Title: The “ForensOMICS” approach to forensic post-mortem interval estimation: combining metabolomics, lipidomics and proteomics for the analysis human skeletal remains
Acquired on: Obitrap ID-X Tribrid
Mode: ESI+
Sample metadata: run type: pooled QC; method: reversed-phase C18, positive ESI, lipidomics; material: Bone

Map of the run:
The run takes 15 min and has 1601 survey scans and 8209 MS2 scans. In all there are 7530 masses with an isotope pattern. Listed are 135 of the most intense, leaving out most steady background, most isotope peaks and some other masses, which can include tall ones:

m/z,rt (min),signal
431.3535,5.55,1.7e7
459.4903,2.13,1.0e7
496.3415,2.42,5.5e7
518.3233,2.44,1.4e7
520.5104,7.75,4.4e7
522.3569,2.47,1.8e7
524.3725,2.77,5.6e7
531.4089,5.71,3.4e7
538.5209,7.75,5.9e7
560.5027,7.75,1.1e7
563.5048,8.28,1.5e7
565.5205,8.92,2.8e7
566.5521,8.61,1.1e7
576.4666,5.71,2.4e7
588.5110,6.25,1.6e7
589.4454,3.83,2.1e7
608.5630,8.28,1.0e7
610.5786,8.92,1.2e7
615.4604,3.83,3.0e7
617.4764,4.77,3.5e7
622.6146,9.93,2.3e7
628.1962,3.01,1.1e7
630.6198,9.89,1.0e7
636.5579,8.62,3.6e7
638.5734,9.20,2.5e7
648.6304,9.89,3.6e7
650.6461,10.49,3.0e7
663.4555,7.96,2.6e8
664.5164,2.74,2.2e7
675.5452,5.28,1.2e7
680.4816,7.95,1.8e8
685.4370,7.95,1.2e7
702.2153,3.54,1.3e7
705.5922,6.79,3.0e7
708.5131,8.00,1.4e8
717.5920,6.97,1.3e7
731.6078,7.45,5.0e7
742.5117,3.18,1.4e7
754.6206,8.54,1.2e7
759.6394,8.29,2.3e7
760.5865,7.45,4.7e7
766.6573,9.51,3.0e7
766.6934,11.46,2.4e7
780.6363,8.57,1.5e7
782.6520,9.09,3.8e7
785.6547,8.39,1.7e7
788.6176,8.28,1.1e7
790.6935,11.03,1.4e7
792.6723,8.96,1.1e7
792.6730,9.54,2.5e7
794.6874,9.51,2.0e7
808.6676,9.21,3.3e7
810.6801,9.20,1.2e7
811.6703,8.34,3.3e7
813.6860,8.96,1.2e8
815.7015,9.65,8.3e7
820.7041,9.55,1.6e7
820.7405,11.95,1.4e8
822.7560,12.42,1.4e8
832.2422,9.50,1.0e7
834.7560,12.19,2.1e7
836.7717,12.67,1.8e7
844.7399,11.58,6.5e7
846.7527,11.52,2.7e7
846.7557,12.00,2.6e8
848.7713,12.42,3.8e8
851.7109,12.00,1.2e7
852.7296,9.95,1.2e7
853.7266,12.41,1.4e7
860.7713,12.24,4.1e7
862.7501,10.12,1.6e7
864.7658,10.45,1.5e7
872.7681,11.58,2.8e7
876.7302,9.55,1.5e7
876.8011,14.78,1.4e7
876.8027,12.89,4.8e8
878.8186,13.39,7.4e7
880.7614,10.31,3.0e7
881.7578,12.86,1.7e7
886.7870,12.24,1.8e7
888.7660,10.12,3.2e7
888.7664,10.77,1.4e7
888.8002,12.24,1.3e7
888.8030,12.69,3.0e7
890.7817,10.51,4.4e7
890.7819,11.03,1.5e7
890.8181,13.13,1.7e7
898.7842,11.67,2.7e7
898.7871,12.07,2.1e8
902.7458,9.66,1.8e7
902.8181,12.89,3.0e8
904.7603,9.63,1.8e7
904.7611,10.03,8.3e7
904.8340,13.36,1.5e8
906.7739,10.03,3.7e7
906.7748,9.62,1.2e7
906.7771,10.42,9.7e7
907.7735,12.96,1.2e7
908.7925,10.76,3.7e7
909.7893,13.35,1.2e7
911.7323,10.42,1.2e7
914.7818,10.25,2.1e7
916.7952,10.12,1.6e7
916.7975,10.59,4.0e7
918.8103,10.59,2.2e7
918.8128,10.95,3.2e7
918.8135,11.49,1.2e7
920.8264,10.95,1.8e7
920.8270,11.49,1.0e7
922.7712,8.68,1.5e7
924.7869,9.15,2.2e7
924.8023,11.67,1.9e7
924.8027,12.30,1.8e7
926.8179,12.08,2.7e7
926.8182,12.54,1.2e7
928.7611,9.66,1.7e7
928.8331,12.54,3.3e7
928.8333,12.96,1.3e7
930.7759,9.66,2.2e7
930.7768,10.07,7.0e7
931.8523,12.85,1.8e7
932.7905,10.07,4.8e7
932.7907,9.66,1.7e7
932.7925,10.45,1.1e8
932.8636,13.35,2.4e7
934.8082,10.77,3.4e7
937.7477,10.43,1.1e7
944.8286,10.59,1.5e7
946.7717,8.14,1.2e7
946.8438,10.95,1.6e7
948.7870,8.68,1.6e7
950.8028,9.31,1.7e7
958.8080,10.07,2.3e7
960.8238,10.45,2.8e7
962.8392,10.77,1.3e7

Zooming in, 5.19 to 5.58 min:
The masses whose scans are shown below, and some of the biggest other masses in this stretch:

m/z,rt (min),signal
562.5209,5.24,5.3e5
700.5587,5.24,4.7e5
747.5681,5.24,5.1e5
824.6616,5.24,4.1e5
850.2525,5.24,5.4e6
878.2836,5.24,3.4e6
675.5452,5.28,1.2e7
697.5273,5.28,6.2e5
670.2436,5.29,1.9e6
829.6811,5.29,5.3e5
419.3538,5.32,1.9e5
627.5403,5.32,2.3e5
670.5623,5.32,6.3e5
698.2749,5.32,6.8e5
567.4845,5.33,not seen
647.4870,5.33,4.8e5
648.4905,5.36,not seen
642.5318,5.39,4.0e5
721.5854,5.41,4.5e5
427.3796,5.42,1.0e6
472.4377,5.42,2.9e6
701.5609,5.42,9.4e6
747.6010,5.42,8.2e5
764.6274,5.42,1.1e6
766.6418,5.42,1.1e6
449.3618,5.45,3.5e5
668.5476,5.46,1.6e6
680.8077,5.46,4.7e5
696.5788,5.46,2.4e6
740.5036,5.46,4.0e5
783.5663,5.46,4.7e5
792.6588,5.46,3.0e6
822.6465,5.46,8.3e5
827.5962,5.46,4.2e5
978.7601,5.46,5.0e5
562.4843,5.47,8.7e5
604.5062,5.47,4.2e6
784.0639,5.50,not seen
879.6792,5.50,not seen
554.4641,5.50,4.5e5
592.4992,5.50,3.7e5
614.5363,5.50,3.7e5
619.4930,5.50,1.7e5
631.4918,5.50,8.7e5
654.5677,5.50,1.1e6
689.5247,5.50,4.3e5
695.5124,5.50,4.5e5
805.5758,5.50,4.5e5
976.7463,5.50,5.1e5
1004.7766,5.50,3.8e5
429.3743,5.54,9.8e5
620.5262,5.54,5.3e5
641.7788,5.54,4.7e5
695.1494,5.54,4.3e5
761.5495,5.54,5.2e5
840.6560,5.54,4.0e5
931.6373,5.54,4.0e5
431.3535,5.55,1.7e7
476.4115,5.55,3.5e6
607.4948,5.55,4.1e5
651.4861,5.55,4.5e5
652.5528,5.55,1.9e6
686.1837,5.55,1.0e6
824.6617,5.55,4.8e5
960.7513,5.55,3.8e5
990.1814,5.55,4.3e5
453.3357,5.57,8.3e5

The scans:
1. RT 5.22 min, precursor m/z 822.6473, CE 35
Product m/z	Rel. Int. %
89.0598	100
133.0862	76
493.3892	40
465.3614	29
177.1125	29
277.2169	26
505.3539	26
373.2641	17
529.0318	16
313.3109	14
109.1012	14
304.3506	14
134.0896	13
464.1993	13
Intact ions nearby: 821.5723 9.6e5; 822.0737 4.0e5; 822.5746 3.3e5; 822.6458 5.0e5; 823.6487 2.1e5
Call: Low-mass fragments fit 109.1012 C8H13+, 89.0598 C4H9O2+. No formula scored well. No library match. The spectrum may be mixed.

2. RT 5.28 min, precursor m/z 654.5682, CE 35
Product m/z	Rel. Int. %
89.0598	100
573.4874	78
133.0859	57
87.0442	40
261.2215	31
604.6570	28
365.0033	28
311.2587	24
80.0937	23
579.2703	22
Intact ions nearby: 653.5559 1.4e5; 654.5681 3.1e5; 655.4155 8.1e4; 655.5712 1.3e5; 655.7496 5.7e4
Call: Ion formula probably C39H76NO6+. Confidence 0.72.
Assigned peaks:
573.4874 C37H65O4+
311.2587 C19H35O3+
261.2215 C18H29O+
87.0442 C4H7O2+

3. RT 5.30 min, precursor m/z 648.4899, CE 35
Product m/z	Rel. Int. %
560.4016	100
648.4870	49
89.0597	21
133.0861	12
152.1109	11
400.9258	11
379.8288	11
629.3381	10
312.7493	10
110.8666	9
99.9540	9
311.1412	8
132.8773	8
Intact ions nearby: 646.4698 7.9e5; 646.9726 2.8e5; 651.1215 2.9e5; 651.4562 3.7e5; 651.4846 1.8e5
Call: Low-mass fragments fit 89.0597 C4H9O2+. No formula scored well. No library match.

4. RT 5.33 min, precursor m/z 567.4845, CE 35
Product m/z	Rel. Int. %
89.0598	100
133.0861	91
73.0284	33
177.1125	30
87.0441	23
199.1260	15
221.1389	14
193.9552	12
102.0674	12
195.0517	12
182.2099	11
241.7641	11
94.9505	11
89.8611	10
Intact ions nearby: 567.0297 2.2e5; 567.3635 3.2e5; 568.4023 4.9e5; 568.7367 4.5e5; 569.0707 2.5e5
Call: Low-mass fragments fit 89.0598 C4H9O2+, 87.0441 C4H7O2+, 73.0284 C3H5O2+. No formula scored well. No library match.

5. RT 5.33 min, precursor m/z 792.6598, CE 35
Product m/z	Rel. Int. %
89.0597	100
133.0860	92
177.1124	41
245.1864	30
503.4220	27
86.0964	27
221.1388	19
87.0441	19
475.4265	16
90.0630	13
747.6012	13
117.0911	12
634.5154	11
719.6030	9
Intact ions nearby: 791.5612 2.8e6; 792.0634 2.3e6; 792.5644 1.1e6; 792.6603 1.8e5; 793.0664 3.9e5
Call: Low-mass fragments fit 117.0911 C6H13O2+, 89.0597 C4H9O2+, 87.0441 C4H7O2+, 86.0964 C5H12N+. No formula scored well. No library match. The spectrum may be mixed.

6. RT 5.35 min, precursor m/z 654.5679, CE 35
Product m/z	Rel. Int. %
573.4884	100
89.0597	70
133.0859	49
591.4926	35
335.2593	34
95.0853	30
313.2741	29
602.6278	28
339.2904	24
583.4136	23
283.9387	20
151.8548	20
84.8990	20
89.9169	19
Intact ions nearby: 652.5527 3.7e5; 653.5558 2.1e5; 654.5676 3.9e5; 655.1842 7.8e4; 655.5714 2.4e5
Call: Ion formula probably C39H76NO6+. Confidence 0.56.
Assigned peaks:
573.4884 C37H65O4+
339.2904 C21H39O3+
335.2593 C21H35O3+
313.2741 C19H37O3+
95.0853 C7H11+

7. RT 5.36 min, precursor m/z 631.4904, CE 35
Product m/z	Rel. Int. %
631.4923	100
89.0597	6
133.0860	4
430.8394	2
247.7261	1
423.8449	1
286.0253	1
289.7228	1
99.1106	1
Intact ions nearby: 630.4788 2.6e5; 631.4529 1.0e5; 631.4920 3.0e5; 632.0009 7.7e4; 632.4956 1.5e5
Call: Ion formula probably C37H68NaO6+.

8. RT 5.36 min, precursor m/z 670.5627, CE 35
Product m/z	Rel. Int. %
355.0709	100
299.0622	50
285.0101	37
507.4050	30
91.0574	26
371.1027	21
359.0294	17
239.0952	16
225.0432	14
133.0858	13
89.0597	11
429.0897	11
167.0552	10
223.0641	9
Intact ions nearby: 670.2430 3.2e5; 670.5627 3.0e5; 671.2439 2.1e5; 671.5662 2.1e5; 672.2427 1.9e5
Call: Likely siloxane background ion. Confidence 0.95. The spectrum may be mixed.

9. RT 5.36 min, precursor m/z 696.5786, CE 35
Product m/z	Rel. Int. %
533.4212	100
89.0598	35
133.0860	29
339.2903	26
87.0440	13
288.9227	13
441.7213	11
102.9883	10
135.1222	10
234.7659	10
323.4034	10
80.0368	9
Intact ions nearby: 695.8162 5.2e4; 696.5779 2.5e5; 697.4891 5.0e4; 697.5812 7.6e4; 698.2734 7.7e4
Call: Ion formula probably C41H78NO7+. A better scan would help confirm this. Much of the strong signal is not assigned to this ion.

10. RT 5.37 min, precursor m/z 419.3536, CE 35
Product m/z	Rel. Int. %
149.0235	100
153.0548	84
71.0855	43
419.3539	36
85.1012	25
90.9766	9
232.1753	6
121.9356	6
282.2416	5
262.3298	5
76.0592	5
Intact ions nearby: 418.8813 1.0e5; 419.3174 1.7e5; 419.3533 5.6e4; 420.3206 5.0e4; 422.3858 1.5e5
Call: Low-mass fragments fit 153.0548 C8H9O3+, 85.1012 C6H13+, 71.0855 C5H11+. No formula scored well. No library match. The spectrum may be mixed.

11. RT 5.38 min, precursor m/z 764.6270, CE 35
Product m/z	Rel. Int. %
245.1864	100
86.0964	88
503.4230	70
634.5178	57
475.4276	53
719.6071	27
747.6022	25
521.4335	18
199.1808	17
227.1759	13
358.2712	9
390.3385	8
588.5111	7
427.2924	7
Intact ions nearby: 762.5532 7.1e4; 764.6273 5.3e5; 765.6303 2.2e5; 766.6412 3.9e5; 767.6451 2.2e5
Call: Ion formula probably C43H82N5O6+. Confidence 0.52.
Assigned peaks:
747.6022 C43H79N4O6+ loss of NH3
719.6071 C42H79N4O5+ loss of CH3NO
588.5111 C36H66N3O3+
521.4335 C31H57N2O4+
503.4230 C31H55N2O3+
475.4276 C30H55N2O2+
427.2924 C21H39N4O5+
390.3385 C25H44NO2+
358.2712 C18H36N3O4+
245.1864 C12H25N2O3+
227.1759 C12H23N2O2+
199.1808 C11H23N2O+
86.0964 C5H12N+

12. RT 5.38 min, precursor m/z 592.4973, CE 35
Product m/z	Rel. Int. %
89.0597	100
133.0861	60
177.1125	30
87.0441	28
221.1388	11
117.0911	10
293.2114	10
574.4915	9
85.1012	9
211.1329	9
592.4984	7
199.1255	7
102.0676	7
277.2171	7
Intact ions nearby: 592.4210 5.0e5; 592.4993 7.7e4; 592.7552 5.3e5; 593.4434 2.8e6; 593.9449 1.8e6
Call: Ion formula probably C36H66NO5+. A better scan would help confirm this. Confidence 0.80. The spectrum may be mixed.
Assigned peaks:
592.4984 C36H66NO5+ (precursor)
293.2114 C18H29O3+
277.2171 C18H29O2+
211.1329 C12H19O3+
117.0911 C6H13O2+
87.0441 C4H7O2+
85.1012 C6H13+

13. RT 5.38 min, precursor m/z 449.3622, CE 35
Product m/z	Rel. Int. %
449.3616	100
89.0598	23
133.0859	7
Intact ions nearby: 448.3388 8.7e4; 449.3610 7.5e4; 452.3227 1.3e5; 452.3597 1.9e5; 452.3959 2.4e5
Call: C26H50NaO4+; most likely C26H50O4 as [M+Na]+. No structure assigned. This ion alone may not settle the call. Confidence 0.71.

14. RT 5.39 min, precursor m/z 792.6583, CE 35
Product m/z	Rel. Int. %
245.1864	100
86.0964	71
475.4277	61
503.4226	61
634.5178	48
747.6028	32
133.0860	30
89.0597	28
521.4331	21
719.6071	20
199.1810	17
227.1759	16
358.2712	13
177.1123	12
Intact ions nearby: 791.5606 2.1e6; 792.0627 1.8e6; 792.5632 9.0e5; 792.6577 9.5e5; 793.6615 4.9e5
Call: Low-mass fragments fit 89.0597 C4H9O2+, 86.0964 C5H12N+. No formula scored well. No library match. The spectrum may be mixed.

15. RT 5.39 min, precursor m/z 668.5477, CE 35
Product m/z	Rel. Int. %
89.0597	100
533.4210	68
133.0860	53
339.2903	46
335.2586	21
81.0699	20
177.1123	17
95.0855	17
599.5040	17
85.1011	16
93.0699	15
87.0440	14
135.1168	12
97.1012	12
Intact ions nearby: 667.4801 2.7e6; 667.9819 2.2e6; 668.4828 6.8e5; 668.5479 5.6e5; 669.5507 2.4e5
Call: Ion formula probably C39H74NO7+. The spectrum may be mixed.
Assigned peaks:
339.2903 C21H39O3+
335.2586 C21H35O3+
135.1168 C10H15+
97.1012 C7H13+
95.0855 C7H11+
93.0699 C7H9+
87.0440 C4H7O2+
85.1011 C6H13+
81.0699 C6H9+

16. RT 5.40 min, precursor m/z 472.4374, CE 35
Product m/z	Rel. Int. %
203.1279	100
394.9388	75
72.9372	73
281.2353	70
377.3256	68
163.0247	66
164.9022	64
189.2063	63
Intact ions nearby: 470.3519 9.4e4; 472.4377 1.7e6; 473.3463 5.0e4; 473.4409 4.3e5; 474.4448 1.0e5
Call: Ion formula probably C28H58NO4+. Much of the strong signal is not assigned to this ion.

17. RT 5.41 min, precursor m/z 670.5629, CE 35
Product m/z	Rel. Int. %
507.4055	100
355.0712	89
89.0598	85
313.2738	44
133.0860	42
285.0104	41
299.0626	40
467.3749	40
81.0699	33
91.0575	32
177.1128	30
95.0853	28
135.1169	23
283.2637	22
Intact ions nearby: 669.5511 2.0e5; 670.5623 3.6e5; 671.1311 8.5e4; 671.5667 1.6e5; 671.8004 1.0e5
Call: Ion formula probably C39H76NO7+. A better scan would help confirm this.

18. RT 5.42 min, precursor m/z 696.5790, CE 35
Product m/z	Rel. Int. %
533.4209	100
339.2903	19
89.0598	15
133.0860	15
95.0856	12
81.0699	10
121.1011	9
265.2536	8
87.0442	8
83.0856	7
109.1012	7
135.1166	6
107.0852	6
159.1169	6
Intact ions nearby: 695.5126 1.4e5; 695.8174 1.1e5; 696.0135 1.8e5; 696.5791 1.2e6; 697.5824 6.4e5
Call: Ion formula probably C41H78NO7+. A better scan would help confirm this. Much of the strong signal is not assigned to this ion.

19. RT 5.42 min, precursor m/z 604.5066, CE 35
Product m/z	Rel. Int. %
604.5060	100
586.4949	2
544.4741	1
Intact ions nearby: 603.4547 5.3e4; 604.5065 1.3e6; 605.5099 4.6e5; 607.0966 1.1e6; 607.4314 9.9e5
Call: Ion formula probably C36H66N3O4+. This ion alone may not settle the call. Confidence 0.57.
Assigned peaks:
604.5060 C36H66N3O4+ (precursor)
586.4949 C36H64N3O3+ loss of H2O
544.4741 C35H62NO3+ loss of CH4N2O

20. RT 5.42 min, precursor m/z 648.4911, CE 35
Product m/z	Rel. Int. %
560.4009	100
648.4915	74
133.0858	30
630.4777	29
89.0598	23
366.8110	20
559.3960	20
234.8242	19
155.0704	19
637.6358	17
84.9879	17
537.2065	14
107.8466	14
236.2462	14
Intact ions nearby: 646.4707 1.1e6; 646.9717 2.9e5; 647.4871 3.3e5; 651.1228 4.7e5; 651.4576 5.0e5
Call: Mass differences fit H2O to 630.4777. Low-mass fragments fit 155.0704 C8H11O3+, 89.0598 C4H9O2+. No formula scored well. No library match.

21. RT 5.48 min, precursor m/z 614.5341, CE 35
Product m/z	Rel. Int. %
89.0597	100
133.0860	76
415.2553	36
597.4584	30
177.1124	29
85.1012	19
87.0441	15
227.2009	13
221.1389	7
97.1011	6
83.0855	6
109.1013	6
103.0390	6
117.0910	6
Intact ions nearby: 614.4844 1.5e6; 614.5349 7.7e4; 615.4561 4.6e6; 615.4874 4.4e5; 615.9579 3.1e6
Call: Low-mass fragments fit 117.0910 C6H13O2+, 109.1013 C8H13+, 103.0390 C4H7O3+, 97.1011 C7H13+, 89.0597 C4H9O2+, 87.0441 C4H7O2+, 85.1012 C6H13+, 83.0855 C6H11+. No formula scored well. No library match. The spectrum may be mixed.

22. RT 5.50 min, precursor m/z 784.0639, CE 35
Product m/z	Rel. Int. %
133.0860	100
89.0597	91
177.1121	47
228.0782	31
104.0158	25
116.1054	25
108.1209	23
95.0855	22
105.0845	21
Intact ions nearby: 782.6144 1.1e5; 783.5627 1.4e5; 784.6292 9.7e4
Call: Low-mass fragments fit 95.0855 C7H11+, 89.0597 C4H9O2+. No formula scored well. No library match.

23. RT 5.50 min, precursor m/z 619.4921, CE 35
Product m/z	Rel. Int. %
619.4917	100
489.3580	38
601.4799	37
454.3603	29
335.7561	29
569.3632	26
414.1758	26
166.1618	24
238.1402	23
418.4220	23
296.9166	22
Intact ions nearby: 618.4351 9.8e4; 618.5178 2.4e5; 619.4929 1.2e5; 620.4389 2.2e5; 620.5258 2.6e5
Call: Ion formula probably C36H68NaO6+.

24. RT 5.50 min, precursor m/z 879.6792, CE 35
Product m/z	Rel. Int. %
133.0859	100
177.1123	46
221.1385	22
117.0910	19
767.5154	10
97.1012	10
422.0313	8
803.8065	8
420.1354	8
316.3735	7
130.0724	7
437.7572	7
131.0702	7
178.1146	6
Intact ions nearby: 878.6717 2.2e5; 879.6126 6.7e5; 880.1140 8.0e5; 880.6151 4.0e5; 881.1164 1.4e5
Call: Low-mass fragments fit 131.0702 C6H11O3+, 117.0910 C6H13O2+, 97.1012 C7H13+. No formula scored well. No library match.

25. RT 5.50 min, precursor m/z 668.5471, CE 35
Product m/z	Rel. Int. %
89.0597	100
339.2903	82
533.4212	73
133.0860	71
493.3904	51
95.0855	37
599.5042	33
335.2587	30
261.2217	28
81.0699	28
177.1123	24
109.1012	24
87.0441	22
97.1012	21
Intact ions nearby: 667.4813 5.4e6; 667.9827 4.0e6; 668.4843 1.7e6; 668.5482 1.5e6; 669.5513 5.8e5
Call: Ion formula probably C39H74NO7+. The spectrum may be mixed.
Assigned peaks:
493.3904 C30H53O5+
339.2903 C21H39O3+
335.2587 C21H35O3+
261.2217 C18H29O+
109.1012 C8H13+
97.1012 C7H13+
95.0855 C7H11+
87.0441 C4H7O2+
81.0699 C6H9+

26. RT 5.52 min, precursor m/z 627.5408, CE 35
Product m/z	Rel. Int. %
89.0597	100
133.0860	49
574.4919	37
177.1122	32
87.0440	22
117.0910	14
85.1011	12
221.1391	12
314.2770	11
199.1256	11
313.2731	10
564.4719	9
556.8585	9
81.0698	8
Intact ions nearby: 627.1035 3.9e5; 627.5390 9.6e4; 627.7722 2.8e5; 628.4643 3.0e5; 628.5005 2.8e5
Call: Ion formula probably C37H72NO6+. The spectrum may be mixed.

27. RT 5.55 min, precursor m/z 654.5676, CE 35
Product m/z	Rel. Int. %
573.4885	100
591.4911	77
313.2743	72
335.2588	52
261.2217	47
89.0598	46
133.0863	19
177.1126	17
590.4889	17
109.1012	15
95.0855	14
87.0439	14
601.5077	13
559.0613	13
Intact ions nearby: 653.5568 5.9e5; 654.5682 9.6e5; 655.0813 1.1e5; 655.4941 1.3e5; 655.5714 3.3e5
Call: C39H76NO6+; most likely C39H72O6 as [M+NH4]+. No structure assigned. Confidence 0.79.
Assigned peaks:
590.4889 C37H66O5+•
573.4885 C37H65O4+
335.2588 C21H35O3+
313.2743 C19H37O3+
261.2217 C18H29O+
109.1012 C8H13+
95.0855 C7H11+
87.0439 C4H7O2+

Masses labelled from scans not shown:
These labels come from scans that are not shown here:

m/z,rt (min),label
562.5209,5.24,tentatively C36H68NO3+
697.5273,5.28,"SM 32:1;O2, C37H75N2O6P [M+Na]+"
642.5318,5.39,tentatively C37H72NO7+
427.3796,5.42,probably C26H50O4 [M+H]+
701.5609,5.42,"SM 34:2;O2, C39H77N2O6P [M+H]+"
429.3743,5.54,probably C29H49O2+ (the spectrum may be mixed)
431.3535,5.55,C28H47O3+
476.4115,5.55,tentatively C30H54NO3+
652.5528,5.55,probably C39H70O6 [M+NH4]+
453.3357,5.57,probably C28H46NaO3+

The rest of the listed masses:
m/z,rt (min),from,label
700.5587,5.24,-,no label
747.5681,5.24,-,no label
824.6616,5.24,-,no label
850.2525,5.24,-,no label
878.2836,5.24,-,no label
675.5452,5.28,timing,probably [M+H]+ of the molecule that gives 697.5273 (SM 32:1;O2)
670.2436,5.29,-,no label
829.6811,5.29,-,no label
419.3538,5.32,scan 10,no label
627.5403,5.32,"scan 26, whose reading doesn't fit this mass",no label
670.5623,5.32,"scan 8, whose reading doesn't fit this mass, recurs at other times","no label (perhaps background, or a peak's tail)"
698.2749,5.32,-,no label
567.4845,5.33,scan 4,no label
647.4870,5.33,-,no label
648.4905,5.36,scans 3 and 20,no label
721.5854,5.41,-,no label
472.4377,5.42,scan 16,tentatively C28H58NO4+ (the spectrum may be mixed)
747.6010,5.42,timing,probably an in-source fragment of the molecule that gives 764.6274 (tentatively C43H82N5O6+)
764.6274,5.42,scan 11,tentatively C43H82N5O6+
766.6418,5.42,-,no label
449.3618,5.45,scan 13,probably C26H50O4 [M+Na]+
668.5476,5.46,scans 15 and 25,tentatively C39H74NO7+ (the spectrum may be mixed)
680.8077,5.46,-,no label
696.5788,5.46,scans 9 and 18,tentatively C41H78NO7+ (the spectrum may be mixed)
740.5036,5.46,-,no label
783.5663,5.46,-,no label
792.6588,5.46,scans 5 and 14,no label
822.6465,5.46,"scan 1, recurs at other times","no label (perhaps background, or a peak's tail)"
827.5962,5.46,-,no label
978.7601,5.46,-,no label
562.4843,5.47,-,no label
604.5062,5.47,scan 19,tentatively C36H66N3O4+
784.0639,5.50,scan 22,no label
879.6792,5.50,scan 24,no label
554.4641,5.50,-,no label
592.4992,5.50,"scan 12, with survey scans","probably an isotope peak of 591.4996, and not the ion that its scan alone suggests"
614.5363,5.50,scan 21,no label
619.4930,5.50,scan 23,tentatively C36H68NaO6+
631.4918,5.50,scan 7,tentatively C37H68NaO6+
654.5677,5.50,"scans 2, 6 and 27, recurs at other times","probably C39H72O6 [M+NH4]+ (perhaps background, or a peak's tail)"
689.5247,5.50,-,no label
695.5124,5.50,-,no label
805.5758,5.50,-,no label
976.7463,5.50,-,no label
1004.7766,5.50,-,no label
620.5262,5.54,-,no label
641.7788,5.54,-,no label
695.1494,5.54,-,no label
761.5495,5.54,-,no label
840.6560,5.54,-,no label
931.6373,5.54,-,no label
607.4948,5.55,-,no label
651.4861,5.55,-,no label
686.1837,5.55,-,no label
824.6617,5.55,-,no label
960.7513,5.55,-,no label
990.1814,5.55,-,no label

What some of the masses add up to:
- At 5.28 min, 2 masses probably come from one molecule, SM 32:1;O2 (C37H75N2O6P): 697.5273 [M+Na]+ and 675.5452 [M+H]+.